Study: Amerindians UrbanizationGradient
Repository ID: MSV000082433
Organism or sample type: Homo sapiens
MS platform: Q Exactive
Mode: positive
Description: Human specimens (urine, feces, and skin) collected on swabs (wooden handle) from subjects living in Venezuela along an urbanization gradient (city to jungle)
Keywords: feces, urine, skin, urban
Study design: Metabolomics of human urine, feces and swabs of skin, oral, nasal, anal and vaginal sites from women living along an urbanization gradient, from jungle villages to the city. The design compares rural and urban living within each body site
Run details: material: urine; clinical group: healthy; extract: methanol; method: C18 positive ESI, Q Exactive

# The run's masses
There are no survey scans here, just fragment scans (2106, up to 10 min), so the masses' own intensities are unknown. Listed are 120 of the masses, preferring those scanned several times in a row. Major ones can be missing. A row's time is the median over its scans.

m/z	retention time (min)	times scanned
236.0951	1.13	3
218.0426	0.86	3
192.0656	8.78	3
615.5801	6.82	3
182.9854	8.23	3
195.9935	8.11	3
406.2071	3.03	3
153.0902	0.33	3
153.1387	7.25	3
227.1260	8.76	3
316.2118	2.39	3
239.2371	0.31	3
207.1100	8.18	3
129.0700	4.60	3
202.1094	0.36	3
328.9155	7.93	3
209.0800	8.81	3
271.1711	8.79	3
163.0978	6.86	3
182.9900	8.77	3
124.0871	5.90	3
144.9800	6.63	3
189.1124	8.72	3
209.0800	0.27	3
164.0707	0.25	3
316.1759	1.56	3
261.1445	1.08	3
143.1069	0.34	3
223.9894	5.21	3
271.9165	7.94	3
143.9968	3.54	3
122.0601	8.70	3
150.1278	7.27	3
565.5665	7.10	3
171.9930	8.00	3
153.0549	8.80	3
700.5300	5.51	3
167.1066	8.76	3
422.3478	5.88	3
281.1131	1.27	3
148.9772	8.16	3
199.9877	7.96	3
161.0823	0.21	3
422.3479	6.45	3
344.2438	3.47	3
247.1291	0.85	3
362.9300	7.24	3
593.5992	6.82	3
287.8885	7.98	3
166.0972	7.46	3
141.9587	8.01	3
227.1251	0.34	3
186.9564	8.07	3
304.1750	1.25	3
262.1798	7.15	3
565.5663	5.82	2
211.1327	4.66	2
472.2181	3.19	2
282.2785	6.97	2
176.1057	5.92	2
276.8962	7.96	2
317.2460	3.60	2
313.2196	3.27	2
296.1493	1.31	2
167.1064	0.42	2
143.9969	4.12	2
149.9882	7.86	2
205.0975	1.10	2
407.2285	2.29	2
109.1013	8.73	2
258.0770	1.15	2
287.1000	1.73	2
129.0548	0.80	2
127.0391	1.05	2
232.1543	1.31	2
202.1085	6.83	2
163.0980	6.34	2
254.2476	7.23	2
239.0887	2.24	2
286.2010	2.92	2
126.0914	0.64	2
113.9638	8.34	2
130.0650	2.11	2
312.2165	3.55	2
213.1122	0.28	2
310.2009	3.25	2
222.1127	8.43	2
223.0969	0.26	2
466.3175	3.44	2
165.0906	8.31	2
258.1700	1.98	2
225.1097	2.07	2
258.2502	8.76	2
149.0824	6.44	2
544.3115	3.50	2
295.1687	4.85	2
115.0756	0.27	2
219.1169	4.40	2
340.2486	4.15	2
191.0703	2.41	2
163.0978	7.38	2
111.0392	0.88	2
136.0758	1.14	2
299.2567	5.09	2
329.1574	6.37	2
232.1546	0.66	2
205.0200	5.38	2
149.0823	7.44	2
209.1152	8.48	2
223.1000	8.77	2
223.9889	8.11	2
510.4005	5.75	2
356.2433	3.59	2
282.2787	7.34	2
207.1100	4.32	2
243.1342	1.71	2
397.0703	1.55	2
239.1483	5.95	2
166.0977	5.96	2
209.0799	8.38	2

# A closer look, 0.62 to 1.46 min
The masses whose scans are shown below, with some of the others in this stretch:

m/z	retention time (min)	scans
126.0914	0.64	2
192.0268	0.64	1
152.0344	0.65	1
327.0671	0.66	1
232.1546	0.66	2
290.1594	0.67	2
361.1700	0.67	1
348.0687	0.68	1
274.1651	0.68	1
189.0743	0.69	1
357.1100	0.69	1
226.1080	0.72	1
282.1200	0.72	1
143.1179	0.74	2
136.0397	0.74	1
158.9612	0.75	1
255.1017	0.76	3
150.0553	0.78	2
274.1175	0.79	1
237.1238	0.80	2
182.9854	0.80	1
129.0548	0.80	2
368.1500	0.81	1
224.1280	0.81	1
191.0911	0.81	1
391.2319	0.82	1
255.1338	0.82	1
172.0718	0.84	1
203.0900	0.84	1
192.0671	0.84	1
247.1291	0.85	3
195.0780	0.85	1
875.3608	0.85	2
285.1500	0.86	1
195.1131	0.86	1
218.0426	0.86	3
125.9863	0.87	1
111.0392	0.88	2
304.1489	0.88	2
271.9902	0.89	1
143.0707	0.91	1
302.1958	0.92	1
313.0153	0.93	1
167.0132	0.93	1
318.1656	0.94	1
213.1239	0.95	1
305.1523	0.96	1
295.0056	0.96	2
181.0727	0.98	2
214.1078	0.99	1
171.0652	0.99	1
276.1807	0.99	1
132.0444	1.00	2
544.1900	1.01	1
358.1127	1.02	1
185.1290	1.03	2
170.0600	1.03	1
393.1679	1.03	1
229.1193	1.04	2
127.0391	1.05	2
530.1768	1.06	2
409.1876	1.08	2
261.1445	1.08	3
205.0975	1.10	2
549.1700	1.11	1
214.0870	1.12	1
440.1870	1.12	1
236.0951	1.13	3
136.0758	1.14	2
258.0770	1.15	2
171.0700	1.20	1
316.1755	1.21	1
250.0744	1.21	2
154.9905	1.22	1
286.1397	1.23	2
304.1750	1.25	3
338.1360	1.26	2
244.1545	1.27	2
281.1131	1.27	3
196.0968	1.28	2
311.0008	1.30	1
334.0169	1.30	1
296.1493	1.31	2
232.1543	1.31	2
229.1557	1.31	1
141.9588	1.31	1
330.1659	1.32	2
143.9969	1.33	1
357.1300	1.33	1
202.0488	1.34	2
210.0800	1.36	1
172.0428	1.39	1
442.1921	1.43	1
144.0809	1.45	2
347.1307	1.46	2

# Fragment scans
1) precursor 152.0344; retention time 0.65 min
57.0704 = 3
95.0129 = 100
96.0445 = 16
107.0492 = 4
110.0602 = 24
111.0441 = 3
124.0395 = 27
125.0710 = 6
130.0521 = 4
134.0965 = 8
The ion is C7H6NO3+. Another ion of the same compound would help confirm this. (p = 0.98).
Annotated peaks:
95.0129 C5H3O2+
96.0445 C5H6NO+
124.0395 C6H6NO2+

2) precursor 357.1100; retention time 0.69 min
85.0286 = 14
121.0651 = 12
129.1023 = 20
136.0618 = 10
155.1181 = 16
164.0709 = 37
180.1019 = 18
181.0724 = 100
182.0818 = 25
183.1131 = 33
By mass alone: 155.1181 C8H15N2O+, 121.0651 C8H9O+, 85.0286 C4H5O2+. Formula: undetermined. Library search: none.

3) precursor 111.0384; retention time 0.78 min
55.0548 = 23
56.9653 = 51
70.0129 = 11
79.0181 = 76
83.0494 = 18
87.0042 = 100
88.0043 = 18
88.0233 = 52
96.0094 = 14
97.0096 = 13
Formula: undetermined. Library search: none.

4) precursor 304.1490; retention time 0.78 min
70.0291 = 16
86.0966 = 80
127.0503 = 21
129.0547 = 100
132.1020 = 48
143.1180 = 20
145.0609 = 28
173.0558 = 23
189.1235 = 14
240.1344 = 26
C12H22N3O6+; most likely C12H21N3O6 as [M+H]+. No structure assigned. This scan alone may not settle the call. (p = 0.84).
Annotated peaks:
70.0291 C3H4NO+
86.0966 C5H12N+
127.0503 C5H7N2O2+
129.0547 C6H9O3+
132.1020 C6H14NO2+
143.1180 C7H15N2O+
145.0609 C5H9N2O3+
173.0558 C6H9N2O4+
189.1235 C8H17N2O3+
240.1344 C11H18N3O3+

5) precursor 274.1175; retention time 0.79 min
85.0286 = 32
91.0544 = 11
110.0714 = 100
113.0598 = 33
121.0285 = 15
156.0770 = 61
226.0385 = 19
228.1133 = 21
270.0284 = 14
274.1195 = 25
[M+H]+ of C14H15N3O3; best candidate, uncertain: O=C(Cc1ccccc1)NC(Cc1cnc[nH]1)C(=O)O. (p = 0.60).
Annotated peaks:
85.0286 C4H5O2+
91.0544 C7H7+
110.0714 C5H8N3+
113.0598 C6H9O2+
121.0285 C7H5O2+
156.0770 C6H10N3O2+
228.1133 C13H14N3O+
274.1195 C14H16N3O3+ (precursor)
Chance of each structure for C14H15N3O3 [M+H]+:
O=C(Cc1ccccc1)NC(Cc1cnc[nH]1)C(=O)O, p=0.60
something else, p=0.40

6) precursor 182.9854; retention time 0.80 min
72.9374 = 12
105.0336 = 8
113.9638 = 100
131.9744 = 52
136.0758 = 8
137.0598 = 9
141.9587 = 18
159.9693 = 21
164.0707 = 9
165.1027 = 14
Likely iron adduct ion: FeC5H7N2O2+. This scan alone may not settle the call. (p = 0.86)

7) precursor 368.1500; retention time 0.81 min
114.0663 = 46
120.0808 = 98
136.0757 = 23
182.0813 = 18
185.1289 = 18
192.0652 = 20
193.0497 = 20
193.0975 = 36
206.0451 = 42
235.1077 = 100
By mass alone: 120.0808 C8H10N+, 114.0663 C4H8N3O+. Formula: undetermined. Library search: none.

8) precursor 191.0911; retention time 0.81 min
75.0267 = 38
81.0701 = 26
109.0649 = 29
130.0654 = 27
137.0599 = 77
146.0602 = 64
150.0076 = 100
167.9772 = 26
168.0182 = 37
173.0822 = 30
The ion is C8H15O5+. Another ion of the same compound would help confirm this. Much of the strong signal is not assigned to this ion.

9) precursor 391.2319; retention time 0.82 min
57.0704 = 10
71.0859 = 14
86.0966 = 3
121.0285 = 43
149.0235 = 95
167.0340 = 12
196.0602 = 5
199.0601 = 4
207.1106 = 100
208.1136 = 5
Ion formula probably C18H32N4NaO4+. (p = 0.82).
Annotated peaks:
57.0704 C4H9+
71.0859 C5H11+
121.0285 C7H5O2+
149.0235 C8H5O3+
196.0602 C9H10NO4+
207.1106 C9H16N2NaO2+

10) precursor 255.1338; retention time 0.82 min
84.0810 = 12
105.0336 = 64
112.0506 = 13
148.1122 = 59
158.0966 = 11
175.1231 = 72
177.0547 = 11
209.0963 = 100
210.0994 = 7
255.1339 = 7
C12H19N2O4+; most likely C12H18N2O4 as [M+H]+. No structure assigned. (p = 0.86).
Annotated peaks:
84.0810 C5H10N+
105.0336 C7H5O+
148.1122 C10H14N+
158.0966 C11H12N+
175.1231 C11H15N2+
177.0547 C10H9O3+
255.1339 C12H19N2O4+ (precursor)
Chance of each structure for C12H18N2O4 [M+H]+:
pyrraline, NC(CCCCn1c(C=O)ccc1CO)C(=O)O, p=0.24
something else, p=0.76

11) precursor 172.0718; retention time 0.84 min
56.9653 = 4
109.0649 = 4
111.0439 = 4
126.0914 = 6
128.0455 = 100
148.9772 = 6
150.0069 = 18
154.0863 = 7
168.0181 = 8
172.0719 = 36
[M+H]+ of C6H9N3O3; best candidate, uncertain: Metronidazole, Cc1ncc([N+](=O)[O-])n1CCO. (p = 0.53).
Annotated peaks:
128.0455 C4H6N3O2+
172.0719 C6H10N3O3+ (precursor)
Chance of each structure for C6H9N3O3 [M+H]+:
Metronidazole, Cc1ncc([N+](=O)[O-])n1CCO, p=0.53
something else, p=0.47

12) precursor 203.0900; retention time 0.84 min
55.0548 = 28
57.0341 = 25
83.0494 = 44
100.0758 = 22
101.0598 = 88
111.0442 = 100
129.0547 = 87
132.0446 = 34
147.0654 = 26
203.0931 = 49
Ion formula probably C9H15O5+. (p = 0.77).
Annotated peaks:
55.0548 C4H7+
57.0341 C3H5O+
83.0494 C5H7O+
101.0598 C5H9O2+
111.0442 C6H7O2+
129.0547 C6H9O3+
147.0654 C6H11O4+
203.0931 C9H15O5+ (precursor)

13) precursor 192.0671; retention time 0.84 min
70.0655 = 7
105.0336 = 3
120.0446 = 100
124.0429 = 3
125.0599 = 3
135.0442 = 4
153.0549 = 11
By mass alone: 70.0655 C4H8N+. Formula: undetermined. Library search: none.

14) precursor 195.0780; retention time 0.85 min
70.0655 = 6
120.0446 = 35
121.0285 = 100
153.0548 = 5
[M+H]+ of C9H10N2O3; best candidate, uncertain: 4-Aminohippuric acid, Nc1ccc(C(=O)NCC(=O)O)cc1. (p = 0.58).
Annotated peaks:
70.0655 C4H8N+
120.0446 C7H6NO+
121.0285 C7H5O2+
153.0548 C8H9O3+
Chance of each structure for C9H10N2O3 [M+H]+:
4-Aminohippuric acid, Nc1ccc(C(=O)NCC(=O)O)cc1, p=0.58
something else, p=0.42

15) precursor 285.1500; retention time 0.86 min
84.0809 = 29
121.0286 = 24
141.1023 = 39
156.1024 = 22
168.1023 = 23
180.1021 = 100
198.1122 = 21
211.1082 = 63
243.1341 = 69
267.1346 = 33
By mass alone: 84.0809 C5H10N+. Formula: undetermined. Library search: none.

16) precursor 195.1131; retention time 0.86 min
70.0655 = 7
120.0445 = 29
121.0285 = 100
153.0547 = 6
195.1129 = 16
C10H15N2O2+; most likely C10H14N2O2 as [M+H]+. No structure assigned. (p = 0.74).
Annotated peaks:
70.0655 C4H8N+
120.0445 C7H6NO+
121.0285 C7H5O2+
195.1129 C10H15N2O2+ (precursor)
Chance of each structure for C10H14N2O2 [M+H]+:
N-(3-aminopropyl)-4-hydroxybenzamide, NCCCNC(=O)c1ccc(O)cc1, p=0.09
4-amino-N-(3-hydroxypropyl)benzamide, Nc1ccc(C(=O)NCCCO)cc1, p=0.04
something else, p=0.87

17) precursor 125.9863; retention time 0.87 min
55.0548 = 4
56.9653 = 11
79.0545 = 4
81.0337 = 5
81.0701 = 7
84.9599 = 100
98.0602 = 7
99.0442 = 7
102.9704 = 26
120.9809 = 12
Likely calcium adduct ion: CaC3H4NO2+. (p = 0.65)

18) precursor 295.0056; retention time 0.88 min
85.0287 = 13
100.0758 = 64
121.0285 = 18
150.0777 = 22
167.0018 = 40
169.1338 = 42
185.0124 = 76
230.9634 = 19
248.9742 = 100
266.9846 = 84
By mass alone: 85.0287 C4H5O2+. Formula: undetermined. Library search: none.

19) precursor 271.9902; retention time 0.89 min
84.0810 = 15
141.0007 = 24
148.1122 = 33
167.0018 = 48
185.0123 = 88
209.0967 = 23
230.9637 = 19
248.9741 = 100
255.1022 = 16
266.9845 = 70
Reads as metal adduct ion. (p = 0.60)

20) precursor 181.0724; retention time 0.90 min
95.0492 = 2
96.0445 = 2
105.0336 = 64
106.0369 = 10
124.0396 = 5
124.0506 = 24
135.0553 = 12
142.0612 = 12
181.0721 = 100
The ion is C7H9N4O2+.

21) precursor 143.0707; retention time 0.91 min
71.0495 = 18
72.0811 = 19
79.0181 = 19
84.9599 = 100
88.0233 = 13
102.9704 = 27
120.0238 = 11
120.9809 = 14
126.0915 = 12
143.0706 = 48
The ion is C7H11O3+. Another ion of the same compound would help confirm this. Much of the strong signal is not assigned to this ion.

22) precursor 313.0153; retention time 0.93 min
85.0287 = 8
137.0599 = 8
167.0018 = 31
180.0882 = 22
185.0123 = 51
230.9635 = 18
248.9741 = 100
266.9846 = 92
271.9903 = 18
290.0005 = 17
Reads as metal adduct ion. (p = 0.55)

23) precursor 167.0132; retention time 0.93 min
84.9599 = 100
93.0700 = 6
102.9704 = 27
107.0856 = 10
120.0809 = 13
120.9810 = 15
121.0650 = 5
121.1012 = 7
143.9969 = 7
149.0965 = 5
Reads as inorganic or metal-containing ion. (p = 0.80)

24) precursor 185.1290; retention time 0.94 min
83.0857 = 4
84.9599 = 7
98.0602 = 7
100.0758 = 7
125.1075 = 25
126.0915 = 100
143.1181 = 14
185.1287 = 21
C9H17N2O2+; most likely C9H16N2O2 as [M+H]+. No structure assigned. (p = 0.87).
Annotated peaks:
98.0602 C5H8NO+
100.0758 C5H10NO+
125.1075 C7H13N2+
126.0915 C7H12NO+
143.1181 C7H15N2O+
185.1287 C9H17N2O2+ (precursor)
Chance of each structure for C9H16N2O2 [M+H]+:
N-[3-(2-oxopyrrolidin-1-yl)propyl]acetamide, CC(=O)NCCCN1CCCC1=O, p=0.26
something else, p=0.74

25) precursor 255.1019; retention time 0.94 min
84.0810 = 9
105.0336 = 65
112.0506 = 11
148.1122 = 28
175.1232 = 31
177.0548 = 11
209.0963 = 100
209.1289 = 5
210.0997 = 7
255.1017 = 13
[M+H]+ of C16H14O3; probably Ketoprofen, CC(C(=O)O)c1cccc(C(=O)c2ccccc2)c1 or a near isomer. (p = 0.89).
Annotated peaks:
105.0336 C7H5O+
177.0548 C10H9O3+
209.0963 C15H13O+
255.1017 C16H15O3+ (precursor)
Chance of each structure for C16H14O3 [M+H]+:
Ketoprofen, CC(C(=O)O)c1cccc(C(=O)c2ccccc2)c1, p=0.49
1-(4-benzoylphenyl)-2-hydroxypropan-1-one, CC(O)C(=O)c1ccc(C(=O)c2ccccc2)cc1, p=0.09
something else, p=0.42

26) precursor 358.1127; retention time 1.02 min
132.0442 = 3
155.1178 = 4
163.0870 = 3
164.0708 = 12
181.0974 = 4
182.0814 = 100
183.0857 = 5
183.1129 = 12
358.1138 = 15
Precursor loses C6H8O6 to 182.0814. Formula: undetermined. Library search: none.

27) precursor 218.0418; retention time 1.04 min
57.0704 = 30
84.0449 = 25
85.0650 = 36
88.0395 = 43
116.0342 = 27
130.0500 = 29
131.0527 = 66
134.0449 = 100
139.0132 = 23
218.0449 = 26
Ion formula probably C9H9NNaO4+. Another ion of the same compound would help confirm this.

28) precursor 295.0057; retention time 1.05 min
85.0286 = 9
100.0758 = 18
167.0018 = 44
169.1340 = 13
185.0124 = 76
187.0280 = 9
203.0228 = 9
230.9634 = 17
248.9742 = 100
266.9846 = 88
By mass alone: 85.0286 C4H5O2+. Formula: undetermined. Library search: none.

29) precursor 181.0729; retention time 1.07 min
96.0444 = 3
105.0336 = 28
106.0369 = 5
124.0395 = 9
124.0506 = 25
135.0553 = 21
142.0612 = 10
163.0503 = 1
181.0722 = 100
The ion is C7H9N4O2+.

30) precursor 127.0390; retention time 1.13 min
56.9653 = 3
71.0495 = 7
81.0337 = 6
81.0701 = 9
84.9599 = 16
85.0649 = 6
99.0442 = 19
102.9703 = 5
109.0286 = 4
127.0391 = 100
The ion is C6H7O3+.

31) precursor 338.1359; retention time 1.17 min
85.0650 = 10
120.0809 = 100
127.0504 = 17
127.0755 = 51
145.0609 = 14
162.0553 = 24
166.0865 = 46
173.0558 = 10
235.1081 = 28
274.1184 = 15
C15H20N3O6+; most likely C15H19N3O6 as [M+H]+. No structure assigned. This scan alone may not settle the call. (p = 0.82).
Annotated peaks:
85.0650 C5H9O+
120.0809 C8H10N+
127.0504 C5H7N2O2+
127.0755 C7H11O2+
145.0609 C5H9N2O3+
162.0553 C9H8NO2+
166.0865 C9H12NO2+
173.0558 C6H9N2O4+
235.1081 C12H15N2O3+
274.1184 C14H16N3O3+
Chance of each structure for C15H19N3O6 [M+H]+:
Asp-Gly-Phe, NC(CC(=O)O)C(=O)NCC(=O)NC(Cc1ccccc1)C(=O)O, p=0.18
something else, p=0.82

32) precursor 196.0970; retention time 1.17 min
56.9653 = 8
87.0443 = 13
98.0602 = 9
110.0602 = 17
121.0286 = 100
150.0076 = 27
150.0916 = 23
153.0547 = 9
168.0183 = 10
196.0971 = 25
C10H14NO3+; most likely C10H13NO3 as [M+H]+. No structure assigned. (p = 0.88).
Annotated peaks:
87.0443 C4H7O2+
98.0602 C5H8NO+
110.0602 C6H8NO+
121.0286 C7H5O2+
150.0916 C9H12NO+
153.0547 C8H9O3+
196.0971 C10H14NO3+ (precursor)

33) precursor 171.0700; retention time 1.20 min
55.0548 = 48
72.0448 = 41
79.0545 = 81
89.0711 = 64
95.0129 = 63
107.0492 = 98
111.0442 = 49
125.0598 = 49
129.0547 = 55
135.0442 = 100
By mass alone: 79.0545 C6H7+, 55.0548 C4H7+. Formula: undetermined. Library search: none.

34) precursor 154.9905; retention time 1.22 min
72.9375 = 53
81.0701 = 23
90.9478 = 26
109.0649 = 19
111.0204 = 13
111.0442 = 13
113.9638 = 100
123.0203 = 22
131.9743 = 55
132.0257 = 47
Likely iron adduct ion: FeC4H7N2O+. This scan alone may not settle the call. (p = 0.92)

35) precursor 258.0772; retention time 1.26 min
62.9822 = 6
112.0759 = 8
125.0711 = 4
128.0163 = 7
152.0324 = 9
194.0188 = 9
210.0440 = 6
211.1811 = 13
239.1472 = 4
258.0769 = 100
C9H17NNaO4S+; most likely C9H17NO4S as [M+Na]+. No structure assigned. Another ion of the same compound would help confirm this. (p = 0.92).
Annotated peaks:
112.0759 C6H10NO+
128.0163 C5H6NOS+
152.0324 C5H7NNaO3+
258.0769 C9H17NNaO4S+ (precursor)

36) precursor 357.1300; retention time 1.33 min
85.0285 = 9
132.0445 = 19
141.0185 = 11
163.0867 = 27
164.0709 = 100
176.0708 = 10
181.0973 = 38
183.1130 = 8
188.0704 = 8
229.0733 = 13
C15H21N2O8+; most likely C15H17NO8 as [M+NH4]+. No structure assigned. (p = 0.95).
Annotated peaks:
85.0285 C4H5O2+
132.0445 C8H6NO+
141.0185 C6H5O4+
163.0867 C9H11N2O+
164.0709 C9H10NO2+
176.0708 C10H10NO2+
181.0973 C9H13N2O2+
183.1130 C9H15N2O2+
188.0704 C11H10NO2+
229.0733 C13H11NO3+•
Chance of each structure for C15H17NO8 [M+NH4]+:
6-Hydroxy-5-methoxyindole glucuronide, COc1cc2cc[nH]c2cc1OC1OC(C(=O)O)C(O)C(O)C1O, p=0.10
5-Hydroxy-6-methoxyindole glucuronide, COc1cc2[nH]ccc2cc1OC1OC(C(=O)O)C(O)C(O)C1O, p=0.04
something else, p=0.86

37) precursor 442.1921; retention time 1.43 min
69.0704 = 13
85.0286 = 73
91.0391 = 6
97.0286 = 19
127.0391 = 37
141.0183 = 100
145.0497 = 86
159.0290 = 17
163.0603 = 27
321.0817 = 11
C17H32NO12+; most likely C17H28O12 as [M+NH4]+. No structure assigned. (p = 1.00).
Annotated peaks:
69.0704 C5H9+
85.0286 C4H5O2+
91.0391 C3H7O3+
97.0286 C5H5O2+
127.0391 C6H7O3+
141.0183 C6H5O4+
145.0497 C6H9O4+
159.0290 C6H7O5+
163.0603 C6H11O5+

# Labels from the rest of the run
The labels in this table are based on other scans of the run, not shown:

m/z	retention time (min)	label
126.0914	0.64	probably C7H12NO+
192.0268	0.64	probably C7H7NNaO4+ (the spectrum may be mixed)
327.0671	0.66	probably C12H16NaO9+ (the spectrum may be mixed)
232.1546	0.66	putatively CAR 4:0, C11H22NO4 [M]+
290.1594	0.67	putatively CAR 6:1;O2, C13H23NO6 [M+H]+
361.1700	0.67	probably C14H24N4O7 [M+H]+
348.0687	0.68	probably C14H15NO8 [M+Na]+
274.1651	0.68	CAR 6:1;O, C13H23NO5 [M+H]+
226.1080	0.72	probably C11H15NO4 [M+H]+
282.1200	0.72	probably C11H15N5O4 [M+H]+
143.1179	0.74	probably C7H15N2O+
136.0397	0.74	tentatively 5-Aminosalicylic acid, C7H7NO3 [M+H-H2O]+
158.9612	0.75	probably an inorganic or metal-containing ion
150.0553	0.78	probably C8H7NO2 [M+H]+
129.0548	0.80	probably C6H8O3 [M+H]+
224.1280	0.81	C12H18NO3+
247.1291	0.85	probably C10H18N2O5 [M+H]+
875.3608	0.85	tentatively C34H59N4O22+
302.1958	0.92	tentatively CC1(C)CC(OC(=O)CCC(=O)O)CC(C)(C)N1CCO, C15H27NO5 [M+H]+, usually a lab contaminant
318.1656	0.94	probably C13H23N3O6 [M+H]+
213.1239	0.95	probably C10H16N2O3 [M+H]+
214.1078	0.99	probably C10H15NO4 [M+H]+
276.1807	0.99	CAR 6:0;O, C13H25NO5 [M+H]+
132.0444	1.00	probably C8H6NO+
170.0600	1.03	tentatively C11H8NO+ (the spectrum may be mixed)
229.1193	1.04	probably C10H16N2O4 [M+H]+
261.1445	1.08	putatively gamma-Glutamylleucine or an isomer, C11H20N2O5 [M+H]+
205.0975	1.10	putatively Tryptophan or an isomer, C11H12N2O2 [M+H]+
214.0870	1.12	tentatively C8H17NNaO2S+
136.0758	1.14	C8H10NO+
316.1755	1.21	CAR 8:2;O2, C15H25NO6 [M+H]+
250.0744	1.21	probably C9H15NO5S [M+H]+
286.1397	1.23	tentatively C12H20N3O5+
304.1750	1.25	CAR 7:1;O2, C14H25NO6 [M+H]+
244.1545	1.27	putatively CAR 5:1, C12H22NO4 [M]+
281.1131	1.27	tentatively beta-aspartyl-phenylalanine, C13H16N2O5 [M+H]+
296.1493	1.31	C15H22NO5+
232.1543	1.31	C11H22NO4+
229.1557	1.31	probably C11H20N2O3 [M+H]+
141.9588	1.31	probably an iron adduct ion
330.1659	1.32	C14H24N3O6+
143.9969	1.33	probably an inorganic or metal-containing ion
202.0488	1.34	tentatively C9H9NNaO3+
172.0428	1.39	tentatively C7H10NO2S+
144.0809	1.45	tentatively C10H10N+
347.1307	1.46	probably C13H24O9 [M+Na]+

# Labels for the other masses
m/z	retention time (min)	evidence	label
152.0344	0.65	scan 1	probably C7H6NO3+
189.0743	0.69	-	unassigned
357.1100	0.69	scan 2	unassigned
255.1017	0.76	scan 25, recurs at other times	likely Ketoprofen or an isomer, C16H14O3 [M+H]+ (perhaps background, or a peak's tail)
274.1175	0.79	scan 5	tentatively O=C(Cc1ccccc1)NC(Cc1cnc[nH]1)C(=O)O, C14H15N3O3 [M+H]+
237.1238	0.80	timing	probably [M+H-H2O]+ of the molecule that gives 255.1338 (C12H18N2O4)
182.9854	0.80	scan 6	probably an iron adduct ion
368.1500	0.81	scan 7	unassigned
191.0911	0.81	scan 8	probably C8H15O5+ (the spectrum may be mixed)
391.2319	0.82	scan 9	tentatively C18H32N4NaO4+
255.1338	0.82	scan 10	probably C12H18N2O4 [M+H]+
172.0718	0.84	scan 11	tentatively Metronidazole, C6H9N3O3 [M+H]+
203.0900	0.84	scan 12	tentatively C9H15O5+
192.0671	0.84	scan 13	unassigned
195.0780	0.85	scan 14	tentatively 4-Aminohippuric acid, C9H10N2O3 [M+H]+
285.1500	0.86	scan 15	unassigned
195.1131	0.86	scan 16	probably C10H14N2O2 [M+H]+
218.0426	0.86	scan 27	tentatively C9H9NNaO4+
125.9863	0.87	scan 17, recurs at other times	probably a calcium adduct ion (perhaps background, or a peak's tail)
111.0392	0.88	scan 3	unassigned
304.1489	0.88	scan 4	probably C12H21N3O6 [M+H]+
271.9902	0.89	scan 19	probably a metal adduct ion
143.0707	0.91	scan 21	probably C7H11O3+ (the spectrum may be mixed)
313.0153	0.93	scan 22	probably a metal adduct ion
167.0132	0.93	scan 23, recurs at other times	probably an inorganic or metal-containing ion (perhaps background, or a peak's tail)
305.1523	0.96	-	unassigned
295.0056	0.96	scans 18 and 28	unassigned
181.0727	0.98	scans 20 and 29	probably C7H9N4O2+
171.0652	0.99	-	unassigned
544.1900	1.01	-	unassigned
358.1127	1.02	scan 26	unassigned
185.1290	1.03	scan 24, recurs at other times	probably C9H16N2O2 [M+H]+ (perhaps background, or a peak's tail)
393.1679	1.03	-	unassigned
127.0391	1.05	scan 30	probably C6H7O3+
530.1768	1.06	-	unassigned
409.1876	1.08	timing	probably [2M+H]+ of the molecule that gives 205.0975 (putatively Tryptophan or an isomer)
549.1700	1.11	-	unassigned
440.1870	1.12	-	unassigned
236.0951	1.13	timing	probably [M+H]+ of the molecule that gives 258.0770 (C9H17NO4S)
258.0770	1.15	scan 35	probably C9H17NO4S [M+Na]+
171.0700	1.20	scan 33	unassigned
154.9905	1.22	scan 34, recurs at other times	probably an iron adduct ion (perhaps background, or a peak's tail)
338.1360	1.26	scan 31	probably C15H19N3O6 [M+H]+
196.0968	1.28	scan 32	probably C10H13NO3 [M+H]+
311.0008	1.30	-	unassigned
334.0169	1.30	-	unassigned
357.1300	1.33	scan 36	probably C15H17NO8 [M+NH4]+
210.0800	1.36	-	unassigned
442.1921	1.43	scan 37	probably C17H28O12 [M+NH4]+

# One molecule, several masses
- At 0.82 min, 2 masses probably come from one molecule, C12H18N2O4: 255.1338 [M+H]+ and 237.1238 [M+H-H2O]+.
- At 1.10 min, 2 masses probably come from one molecule, putatively Tryptophan or an isomer (C11H12N2O2): 205.0975 [M+H]+ and 409.1876 [2M+H]+.
- At 1.15 min, 2 masses probably come from one molecule, C9H17NO4S: 258.0770 [M+Na]+ and 236.0951 [M+H]+.